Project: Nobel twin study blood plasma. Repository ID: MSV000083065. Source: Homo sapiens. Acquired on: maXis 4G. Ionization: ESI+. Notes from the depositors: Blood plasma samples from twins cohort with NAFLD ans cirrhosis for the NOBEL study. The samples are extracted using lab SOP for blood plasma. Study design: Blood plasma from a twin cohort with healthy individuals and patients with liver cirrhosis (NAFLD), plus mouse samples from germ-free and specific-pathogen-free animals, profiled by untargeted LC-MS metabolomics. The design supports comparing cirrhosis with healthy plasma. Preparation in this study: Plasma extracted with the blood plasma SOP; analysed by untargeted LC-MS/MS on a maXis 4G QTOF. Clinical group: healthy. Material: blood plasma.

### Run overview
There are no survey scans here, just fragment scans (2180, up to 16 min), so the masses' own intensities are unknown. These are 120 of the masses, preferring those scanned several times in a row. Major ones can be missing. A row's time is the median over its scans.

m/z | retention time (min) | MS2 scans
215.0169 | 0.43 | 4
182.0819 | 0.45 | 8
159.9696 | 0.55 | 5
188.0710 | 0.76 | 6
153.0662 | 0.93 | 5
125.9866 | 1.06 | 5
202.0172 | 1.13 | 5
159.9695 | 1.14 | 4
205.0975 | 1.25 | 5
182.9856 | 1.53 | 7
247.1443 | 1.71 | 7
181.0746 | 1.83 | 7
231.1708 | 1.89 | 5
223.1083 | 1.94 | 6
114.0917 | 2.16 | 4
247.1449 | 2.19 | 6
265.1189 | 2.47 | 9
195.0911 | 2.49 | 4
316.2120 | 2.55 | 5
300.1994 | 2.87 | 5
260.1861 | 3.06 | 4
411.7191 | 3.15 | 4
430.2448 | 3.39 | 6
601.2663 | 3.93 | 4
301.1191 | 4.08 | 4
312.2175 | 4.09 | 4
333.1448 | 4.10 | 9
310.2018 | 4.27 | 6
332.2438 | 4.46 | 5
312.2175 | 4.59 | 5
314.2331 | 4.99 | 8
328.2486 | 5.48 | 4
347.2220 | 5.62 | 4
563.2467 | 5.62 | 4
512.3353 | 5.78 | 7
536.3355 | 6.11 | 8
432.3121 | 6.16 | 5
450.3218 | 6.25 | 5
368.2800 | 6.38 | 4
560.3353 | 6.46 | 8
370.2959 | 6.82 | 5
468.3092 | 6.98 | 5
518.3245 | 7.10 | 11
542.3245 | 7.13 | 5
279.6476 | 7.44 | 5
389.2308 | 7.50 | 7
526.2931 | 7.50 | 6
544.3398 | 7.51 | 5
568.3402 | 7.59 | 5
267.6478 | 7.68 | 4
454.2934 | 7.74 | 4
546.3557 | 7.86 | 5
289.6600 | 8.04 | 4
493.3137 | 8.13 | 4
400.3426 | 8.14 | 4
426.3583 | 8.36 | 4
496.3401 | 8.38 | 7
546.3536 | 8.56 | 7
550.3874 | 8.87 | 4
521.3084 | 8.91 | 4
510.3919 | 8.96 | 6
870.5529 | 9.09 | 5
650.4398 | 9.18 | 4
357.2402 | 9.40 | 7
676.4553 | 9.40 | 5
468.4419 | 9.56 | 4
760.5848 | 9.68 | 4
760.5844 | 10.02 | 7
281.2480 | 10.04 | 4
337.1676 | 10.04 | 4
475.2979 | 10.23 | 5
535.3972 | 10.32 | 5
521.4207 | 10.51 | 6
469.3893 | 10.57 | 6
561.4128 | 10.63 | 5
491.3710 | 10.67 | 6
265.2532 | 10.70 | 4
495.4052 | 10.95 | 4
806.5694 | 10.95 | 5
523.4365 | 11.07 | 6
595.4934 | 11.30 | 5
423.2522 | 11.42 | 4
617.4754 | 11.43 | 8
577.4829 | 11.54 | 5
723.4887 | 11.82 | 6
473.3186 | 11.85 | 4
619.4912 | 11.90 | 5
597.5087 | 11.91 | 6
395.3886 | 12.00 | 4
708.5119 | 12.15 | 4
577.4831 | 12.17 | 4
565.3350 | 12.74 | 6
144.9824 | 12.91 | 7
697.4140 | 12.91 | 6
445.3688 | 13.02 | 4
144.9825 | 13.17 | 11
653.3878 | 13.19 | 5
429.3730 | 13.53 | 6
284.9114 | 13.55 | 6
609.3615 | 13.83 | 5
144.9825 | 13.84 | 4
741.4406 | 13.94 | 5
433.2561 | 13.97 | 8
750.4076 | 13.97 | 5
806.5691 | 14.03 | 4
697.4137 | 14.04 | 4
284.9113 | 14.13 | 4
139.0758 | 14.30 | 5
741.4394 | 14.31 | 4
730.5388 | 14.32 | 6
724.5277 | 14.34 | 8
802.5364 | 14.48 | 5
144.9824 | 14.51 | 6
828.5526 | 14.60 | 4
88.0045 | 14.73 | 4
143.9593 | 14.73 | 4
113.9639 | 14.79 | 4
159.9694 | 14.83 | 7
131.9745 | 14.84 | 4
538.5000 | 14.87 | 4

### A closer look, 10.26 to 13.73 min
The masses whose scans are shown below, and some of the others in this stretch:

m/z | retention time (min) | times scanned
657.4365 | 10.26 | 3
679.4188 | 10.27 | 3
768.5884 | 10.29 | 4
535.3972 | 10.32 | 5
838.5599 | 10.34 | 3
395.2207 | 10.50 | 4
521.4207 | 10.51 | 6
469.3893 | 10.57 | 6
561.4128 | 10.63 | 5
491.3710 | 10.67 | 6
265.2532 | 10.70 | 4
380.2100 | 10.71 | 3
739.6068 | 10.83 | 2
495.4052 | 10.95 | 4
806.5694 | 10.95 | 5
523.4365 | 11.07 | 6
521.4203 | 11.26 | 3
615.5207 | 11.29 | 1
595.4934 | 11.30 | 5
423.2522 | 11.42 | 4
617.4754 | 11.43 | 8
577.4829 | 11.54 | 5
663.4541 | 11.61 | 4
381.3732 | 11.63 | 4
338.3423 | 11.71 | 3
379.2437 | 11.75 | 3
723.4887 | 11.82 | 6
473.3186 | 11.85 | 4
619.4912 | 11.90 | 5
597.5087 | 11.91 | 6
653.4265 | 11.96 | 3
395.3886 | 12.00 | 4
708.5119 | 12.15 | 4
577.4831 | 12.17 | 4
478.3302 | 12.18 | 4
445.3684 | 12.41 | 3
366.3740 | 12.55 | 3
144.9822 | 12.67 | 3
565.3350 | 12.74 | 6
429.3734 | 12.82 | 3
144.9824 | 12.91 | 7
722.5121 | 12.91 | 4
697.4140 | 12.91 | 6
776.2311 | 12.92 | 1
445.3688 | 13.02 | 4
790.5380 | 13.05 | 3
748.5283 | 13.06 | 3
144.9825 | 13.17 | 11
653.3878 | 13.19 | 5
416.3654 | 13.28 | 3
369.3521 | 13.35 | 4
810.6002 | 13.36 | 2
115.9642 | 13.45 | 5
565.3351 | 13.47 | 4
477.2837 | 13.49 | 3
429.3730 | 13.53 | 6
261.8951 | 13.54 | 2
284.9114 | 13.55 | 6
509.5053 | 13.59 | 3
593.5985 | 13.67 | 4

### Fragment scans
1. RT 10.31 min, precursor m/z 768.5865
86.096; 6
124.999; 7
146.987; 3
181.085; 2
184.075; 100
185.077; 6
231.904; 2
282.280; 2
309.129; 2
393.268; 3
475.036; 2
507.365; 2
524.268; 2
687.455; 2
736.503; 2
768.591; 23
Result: Probably PC O-36:4, C44H82NO7P, as [M+H]+. A better scan would help confirm this.
Peak assignments: 768.591: C44H83NO7P+ (precursor); 184.075: C5H15NO4P+; 124.999: C2H6O4P+; 86.096: C5H12N+

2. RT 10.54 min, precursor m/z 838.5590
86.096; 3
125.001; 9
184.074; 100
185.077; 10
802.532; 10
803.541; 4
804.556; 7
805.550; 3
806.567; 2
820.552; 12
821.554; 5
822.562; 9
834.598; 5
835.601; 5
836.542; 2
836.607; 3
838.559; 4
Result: C46H81NO10P+; most likely C46H80NO10P as [M+H]+. No structure assigned.
Peak assignments: 838.559: C46H81NO10P+ (precursor); 820.552: C46H79NO9P+; 184.074: C5H15NO4P+

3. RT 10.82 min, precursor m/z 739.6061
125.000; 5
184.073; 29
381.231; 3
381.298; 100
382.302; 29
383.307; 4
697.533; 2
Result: Ion formula probably C42H84NaO8+. Another ion of the same compound would help confirm this.
Peak assignments: 381.298: C21H42NaO4+

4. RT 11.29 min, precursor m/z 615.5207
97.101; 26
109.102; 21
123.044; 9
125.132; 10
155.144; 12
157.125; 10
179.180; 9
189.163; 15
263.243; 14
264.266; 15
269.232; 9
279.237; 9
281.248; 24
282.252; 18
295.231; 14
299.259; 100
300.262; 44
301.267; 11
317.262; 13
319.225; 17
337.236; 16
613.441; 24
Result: Ion formula probably C36H71O7+.

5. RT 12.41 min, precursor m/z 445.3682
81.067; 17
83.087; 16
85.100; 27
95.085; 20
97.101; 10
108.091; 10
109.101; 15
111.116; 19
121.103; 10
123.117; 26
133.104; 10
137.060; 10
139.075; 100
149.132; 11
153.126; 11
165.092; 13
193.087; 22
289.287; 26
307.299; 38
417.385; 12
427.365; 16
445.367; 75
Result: Ion formula C29H49O3+; adduct and structure open.
Peak assignments: 445.367: C29H49O3+ (precursor); 307.299: C21H39O+; 193.087: C11H13O3+; 149.132: C11H17+; 139.075: C8H11O2+; 137.060: C8H9O2+; 123.117: C9H15+; 111.116: C8H15+; 109.101: C8H13+; 97.101: C7H13+; 95.085: C7H11+

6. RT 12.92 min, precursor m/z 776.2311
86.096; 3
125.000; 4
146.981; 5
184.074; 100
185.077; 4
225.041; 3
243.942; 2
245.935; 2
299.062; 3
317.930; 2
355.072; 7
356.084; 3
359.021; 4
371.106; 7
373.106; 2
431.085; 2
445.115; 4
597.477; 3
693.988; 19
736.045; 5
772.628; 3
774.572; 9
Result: Likely siloxane background ion. A better scan would help confirm this.

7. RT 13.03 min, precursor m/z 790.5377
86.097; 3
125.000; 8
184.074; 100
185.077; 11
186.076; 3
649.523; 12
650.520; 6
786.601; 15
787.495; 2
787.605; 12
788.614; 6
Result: Ion formula C45H77NO8P+; adduct and structure open.
Peak assignments: 649.523: C43H69O4+; 184.074: C5H15NO4P+; 125.000: C2H6O4P+

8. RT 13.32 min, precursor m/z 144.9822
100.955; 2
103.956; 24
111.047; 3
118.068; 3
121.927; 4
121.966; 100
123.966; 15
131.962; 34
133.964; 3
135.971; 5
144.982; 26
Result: Likely inorganic or metal-containing ion.

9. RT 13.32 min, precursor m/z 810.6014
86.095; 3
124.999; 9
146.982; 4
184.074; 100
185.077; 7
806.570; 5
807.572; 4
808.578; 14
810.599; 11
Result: C46H85NO8P+; most likely C46H84NO8P as [M+H]+. No structure assigned. Class: Glycerophospholipids. A better scan would help confirm this.
Peak assignments: 810.599: C46H85NO8P+ (precursor); 184.074: C5H15NO4P+

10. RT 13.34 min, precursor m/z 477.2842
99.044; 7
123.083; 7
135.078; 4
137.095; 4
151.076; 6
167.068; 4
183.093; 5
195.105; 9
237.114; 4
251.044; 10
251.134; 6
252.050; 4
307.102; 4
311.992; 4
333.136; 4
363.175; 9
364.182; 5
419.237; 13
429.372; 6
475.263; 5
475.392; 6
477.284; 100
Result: Fragments with one fitting formula: 151.076 C9H11O2+.

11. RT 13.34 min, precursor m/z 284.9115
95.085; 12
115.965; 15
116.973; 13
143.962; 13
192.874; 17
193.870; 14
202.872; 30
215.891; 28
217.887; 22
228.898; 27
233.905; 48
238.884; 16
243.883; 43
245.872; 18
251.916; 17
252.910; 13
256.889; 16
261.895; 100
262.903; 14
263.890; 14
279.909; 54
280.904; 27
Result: Likely inorganic or metal-containing ion.

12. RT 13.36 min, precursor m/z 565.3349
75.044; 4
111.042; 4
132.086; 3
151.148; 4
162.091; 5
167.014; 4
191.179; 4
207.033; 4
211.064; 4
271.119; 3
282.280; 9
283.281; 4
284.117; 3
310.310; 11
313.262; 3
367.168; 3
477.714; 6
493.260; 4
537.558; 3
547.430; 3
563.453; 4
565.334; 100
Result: Fragments with one fitting formula: 151.148 C11H19+, 75.044 C3H7O2+.

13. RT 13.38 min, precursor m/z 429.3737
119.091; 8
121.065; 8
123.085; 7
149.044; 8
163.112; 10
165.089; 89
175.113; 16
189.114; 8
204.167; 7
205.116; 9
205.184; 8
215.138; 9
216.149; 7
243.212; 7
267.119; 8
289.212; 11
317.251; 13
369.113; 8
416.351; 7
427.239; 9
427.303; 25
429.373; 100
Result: Ion formula probably C29H49O2+.

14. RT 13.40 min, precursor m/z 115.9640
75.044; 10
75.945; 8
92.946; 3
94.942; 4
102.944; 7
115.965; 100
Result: Likely inorganic or metal-containing ion.

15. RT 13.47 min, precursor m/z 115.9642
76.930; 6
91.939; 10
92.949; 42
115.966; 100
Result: Likely inorganic or metal-containing ion. A better scan would help confirm this.

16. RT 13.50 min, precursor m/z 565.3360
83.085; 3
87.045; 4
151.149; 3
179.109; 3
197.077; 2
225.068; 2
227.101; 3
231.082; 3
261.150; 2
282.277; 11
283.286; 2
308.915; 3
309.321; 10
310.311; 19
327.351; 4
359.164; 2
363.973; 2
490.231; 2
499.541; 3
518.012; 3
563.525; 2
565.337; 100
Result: Fragments with one fitting formula: 83.085 C6H11+.

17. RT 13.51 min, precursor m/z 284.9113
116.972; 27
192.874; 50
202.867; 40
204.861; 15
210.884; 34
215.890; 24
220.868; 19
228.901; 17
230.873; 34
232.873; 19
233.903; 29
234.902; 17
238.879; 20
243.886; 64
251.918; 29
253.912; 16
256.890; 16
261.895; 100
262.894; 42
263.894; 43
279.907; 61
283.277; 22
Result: Likely inorganic or metal-containing ion.

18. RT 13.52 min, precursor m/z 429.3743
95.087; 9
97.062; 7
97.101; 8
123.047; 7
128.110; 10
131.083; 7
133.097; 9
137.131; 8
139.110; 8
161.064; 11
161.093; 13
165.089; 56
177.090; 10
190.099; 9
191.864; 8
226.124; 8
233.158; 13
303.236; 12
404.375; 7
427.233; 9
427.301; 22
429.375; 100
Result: Ion formula C29H49O2+; adduct and structure open. A better scan would help confirm this. Much of the strong signal is not assigned to this ion.

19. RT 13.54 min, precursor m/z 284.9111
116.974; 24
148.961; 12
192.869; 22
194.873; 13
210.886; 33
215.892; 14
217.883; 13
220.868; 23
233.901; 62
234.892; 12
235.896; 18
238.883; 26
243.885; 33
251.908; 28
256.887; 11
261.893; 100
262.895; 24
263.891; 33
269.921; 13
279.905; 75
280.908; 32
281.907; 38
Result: Likely inorganic or metal-containing ion.

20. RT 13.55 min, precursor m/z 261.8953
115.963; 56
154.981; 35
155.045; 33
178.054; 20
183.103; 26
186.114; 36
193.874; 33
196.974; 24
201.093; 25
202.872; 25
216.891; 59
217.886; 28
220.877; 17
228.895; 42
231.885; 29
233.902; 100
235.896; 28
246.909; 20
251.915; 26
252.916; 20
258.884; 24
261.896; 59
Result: Likely inorganic or metal-containing ion.

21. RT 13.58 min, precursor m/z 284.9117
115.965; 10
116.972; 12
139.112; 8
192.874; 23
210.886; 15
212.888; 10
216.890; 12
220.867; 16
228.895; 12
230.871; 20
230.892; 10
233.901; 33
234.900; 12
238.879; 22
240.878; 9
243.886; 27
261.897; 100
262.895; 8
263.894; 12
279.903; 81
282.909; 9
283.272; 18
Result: Likely inorganic or metal-containing ion.

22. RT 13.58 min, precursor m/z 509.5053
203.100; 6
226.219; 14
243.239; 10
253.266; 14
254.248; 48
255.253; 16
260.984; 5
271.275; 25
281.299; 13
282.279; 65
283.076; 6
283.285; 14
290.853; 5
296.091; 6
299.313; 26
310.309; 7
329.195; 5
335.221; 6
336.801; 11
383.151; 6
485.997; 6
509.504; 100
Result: Ion formula probably C32H65N2O2+.
Peak assignments: 509.504: C32H65N2O2+ (precursor); 282.279: C18H36NO+; 271.275: C16H35N2O+; 254.248: C16H32NO+
Ranked candidates for C32H64N2O2 [M+H]+: 0.14 N-[2-(tetradecanoylamino)ethyl]hexadecanamide, CCCCCCCCCCCCCCCC(=O)NCCNC(=O)CCCCCCCCCCCCC; 0.04 N-[4-(tetradecanoylamino)butyl]tetradecanamide, CCCCCCCCCCCCCC(=O)NCCCCNC(=O)CCCCCCCCCCCCC; 0.82 none of these

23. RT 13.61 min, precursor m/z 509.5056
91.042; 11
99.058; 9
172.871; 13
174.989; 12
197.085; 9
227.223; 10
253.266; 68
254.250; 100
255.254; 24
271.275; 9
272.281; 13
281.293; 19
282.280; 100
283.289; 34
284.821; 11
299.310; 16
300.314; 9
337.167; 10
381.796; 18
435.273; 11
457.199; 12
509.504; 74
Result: Ion formula probably C32H65N2O2+. A better scan would help confirm this.

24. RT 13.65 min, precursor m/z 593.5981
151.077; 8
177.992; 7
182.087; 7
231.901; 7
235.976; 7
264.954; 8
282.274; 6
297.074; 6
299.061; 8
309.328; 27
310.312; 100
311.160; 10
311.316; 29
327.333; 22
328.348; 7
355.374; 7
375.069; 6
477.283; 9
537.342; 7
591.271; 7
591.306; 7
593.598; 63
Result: [M+H]+ of C38H76N2O2; a weak lead is CCCCCCCCCCCCCCCCCC(=O)NCCNC(=O)CCCCCCCCCCCCCCCCC or something close to it.
Peak assignments: 593.598: C38H77N2O2+ (precursor); 310.312: C20H40NO+; 309.328: C20H41N2+; 151.077: C9H11O2+

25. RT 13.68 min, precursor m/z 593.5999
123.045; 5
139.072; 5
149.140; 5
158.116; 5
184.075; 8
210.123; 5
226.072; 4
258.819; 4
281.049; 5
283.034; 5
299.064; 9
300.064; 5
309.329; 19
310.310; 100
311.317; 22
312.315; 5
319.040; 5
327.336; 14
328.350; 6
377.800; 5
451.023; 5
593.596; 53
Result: [M+H]+ of C38H76N2O2; a weak lead is CCCCCCCCCCCCCCCCCC(=O)NCCNC(=O)CCCCCCCCCCCCCCCCC or something close to it.
Peak assignments: 593.596: C38H77N2O2+ (precursor); 327.336: C20H43N2O+; 310.310: C20H40NO+

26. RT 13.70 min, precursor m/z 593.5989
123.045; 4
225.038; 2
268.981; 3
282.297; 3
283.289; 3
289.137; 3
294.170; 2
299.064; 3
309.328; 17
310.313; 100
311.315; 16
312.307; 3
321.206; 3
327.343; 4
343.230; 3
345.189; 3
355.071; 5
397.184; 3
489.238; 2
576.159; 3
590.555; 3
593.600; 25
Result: Ion formula C38H77N2O2+; adduct and structure open. A better scan would help confirm this.

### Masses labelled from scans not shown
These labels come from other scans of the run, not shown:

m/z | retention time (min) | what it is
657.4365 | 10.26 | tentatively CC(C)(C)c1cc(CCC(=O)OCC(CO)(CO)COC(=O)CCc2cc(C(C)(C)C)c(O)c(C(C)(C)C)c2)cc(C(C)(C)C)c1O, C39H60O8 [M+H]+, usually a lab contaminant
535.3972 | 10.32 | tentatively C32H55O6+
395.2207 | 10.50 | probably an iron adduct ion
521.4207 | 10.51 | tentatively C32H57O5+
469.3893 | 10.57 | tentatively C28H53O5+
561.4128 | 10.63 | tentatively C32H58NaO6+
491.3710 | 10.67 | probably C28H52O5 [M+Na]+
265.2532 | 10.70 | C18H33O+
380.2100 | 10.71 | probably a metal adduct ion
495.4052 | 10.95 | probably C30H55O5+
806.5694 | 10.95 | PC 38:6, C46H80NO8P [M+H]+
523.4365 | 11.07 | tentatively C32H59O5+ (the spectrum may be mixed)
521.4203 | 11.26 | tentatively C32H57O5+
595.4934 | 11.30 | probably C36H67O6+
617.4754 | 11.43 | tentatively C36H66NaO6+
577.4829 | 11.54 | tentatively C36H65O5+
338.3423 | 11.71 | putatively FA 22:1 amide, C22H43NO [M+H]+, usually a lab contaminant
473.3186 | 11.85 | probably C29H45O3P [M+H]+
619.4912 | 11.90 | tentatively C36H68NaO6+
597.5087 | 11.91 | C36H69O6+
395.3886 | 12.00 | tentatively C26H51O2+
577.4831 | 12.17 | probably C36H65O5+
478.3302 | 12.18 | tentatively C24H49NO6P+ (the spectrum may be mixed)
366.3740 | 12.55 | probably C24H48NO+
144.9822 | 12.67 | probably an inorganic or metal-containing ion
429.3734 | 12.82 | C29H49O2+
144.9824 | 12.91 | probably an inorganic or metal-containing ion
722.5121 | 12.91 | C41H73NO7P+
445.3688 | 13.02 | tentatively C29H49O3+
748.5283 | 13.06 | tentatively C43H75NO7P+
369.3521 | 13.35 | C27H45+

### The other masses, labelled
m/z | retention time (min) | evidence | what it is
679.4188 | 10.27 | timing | probably [M+Na]+ of the molecule that gives 657.4365 (C39H60O8), usually a lab contaminant
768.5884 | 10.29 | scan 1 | likely PC O-36:4, C44H82NO7P [M+H]+
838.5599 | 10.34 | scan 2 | probably C46H80NO10P [M+H]+
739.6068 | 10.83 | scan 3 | tentatively C42H84NaO8+
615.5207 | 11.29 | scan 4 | tentatively C36H71O7+
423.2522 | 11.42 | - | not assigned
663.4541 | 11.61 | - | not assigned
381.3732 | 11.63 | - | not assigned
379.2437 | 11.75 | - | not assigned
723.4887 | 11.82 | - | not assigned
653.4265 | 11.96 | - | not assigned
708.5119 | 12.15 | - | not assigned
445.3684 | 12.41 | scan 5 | C29H49O3+
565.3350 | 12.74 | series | probably an ethoxylated polymer, in a series with steps of C2H4O
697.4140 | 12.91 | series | probably an ethoxylated polymer, in a series with steps of C2H4O
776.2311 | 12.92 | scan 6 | probably a siloxane background ion
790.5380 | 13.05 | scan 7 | C45H77NO8P+
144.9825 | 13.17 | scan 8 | probably an inorganic or metal-containing ion
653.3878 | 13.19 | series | probably an ethoxylated polymer, in a series with steps of C2H4O
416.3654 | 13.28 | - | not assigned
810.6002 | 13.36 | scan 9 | probably C46H84NO8P [M+H]+
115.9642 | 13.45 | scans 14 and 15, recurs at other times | probably an inorganic or metal-containing ion (perhaps background, or a peak's tail)
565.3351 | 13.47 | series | probably an ethoxylated polymer, in a series with steps of C2H4O
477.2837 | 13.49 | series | probably an ethoxylated polymer, in a series with steps of C2H4O
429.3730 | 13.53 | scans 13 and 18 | tentatively C29H49O2+
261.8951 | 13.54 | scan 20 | probably an inorganic or metal-containing ion
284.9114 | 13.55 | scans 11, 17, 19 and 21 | probably an inorganic or metal-containing ion
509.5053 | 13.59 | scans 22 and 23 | tentatively C32H65N2O2+
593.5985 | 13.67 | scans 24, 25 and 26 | tentatively CCCCCCCCCCCCCCCCCC(=O)NCCNC(=O)CCCCCCCCCCCCCCCCC or an isomer, C38H76N2O2 [M+H]+, usually a lab contaminant

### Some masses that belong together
- At 10.26 min, 2 masses probably come from one molecule, tentatively CC(C)(C)c1cc(CCC(=O)OCC(CO)(CO)COC(=O)CCc2cc(C(C)(C)C)c(O)c(C(C)(C)C)c2)cc(C(C)(C)C)c1O (C39H60O8), usually a lab contaminant: 657.4365 [M+H]+ and 679.4188 [M+Na]+.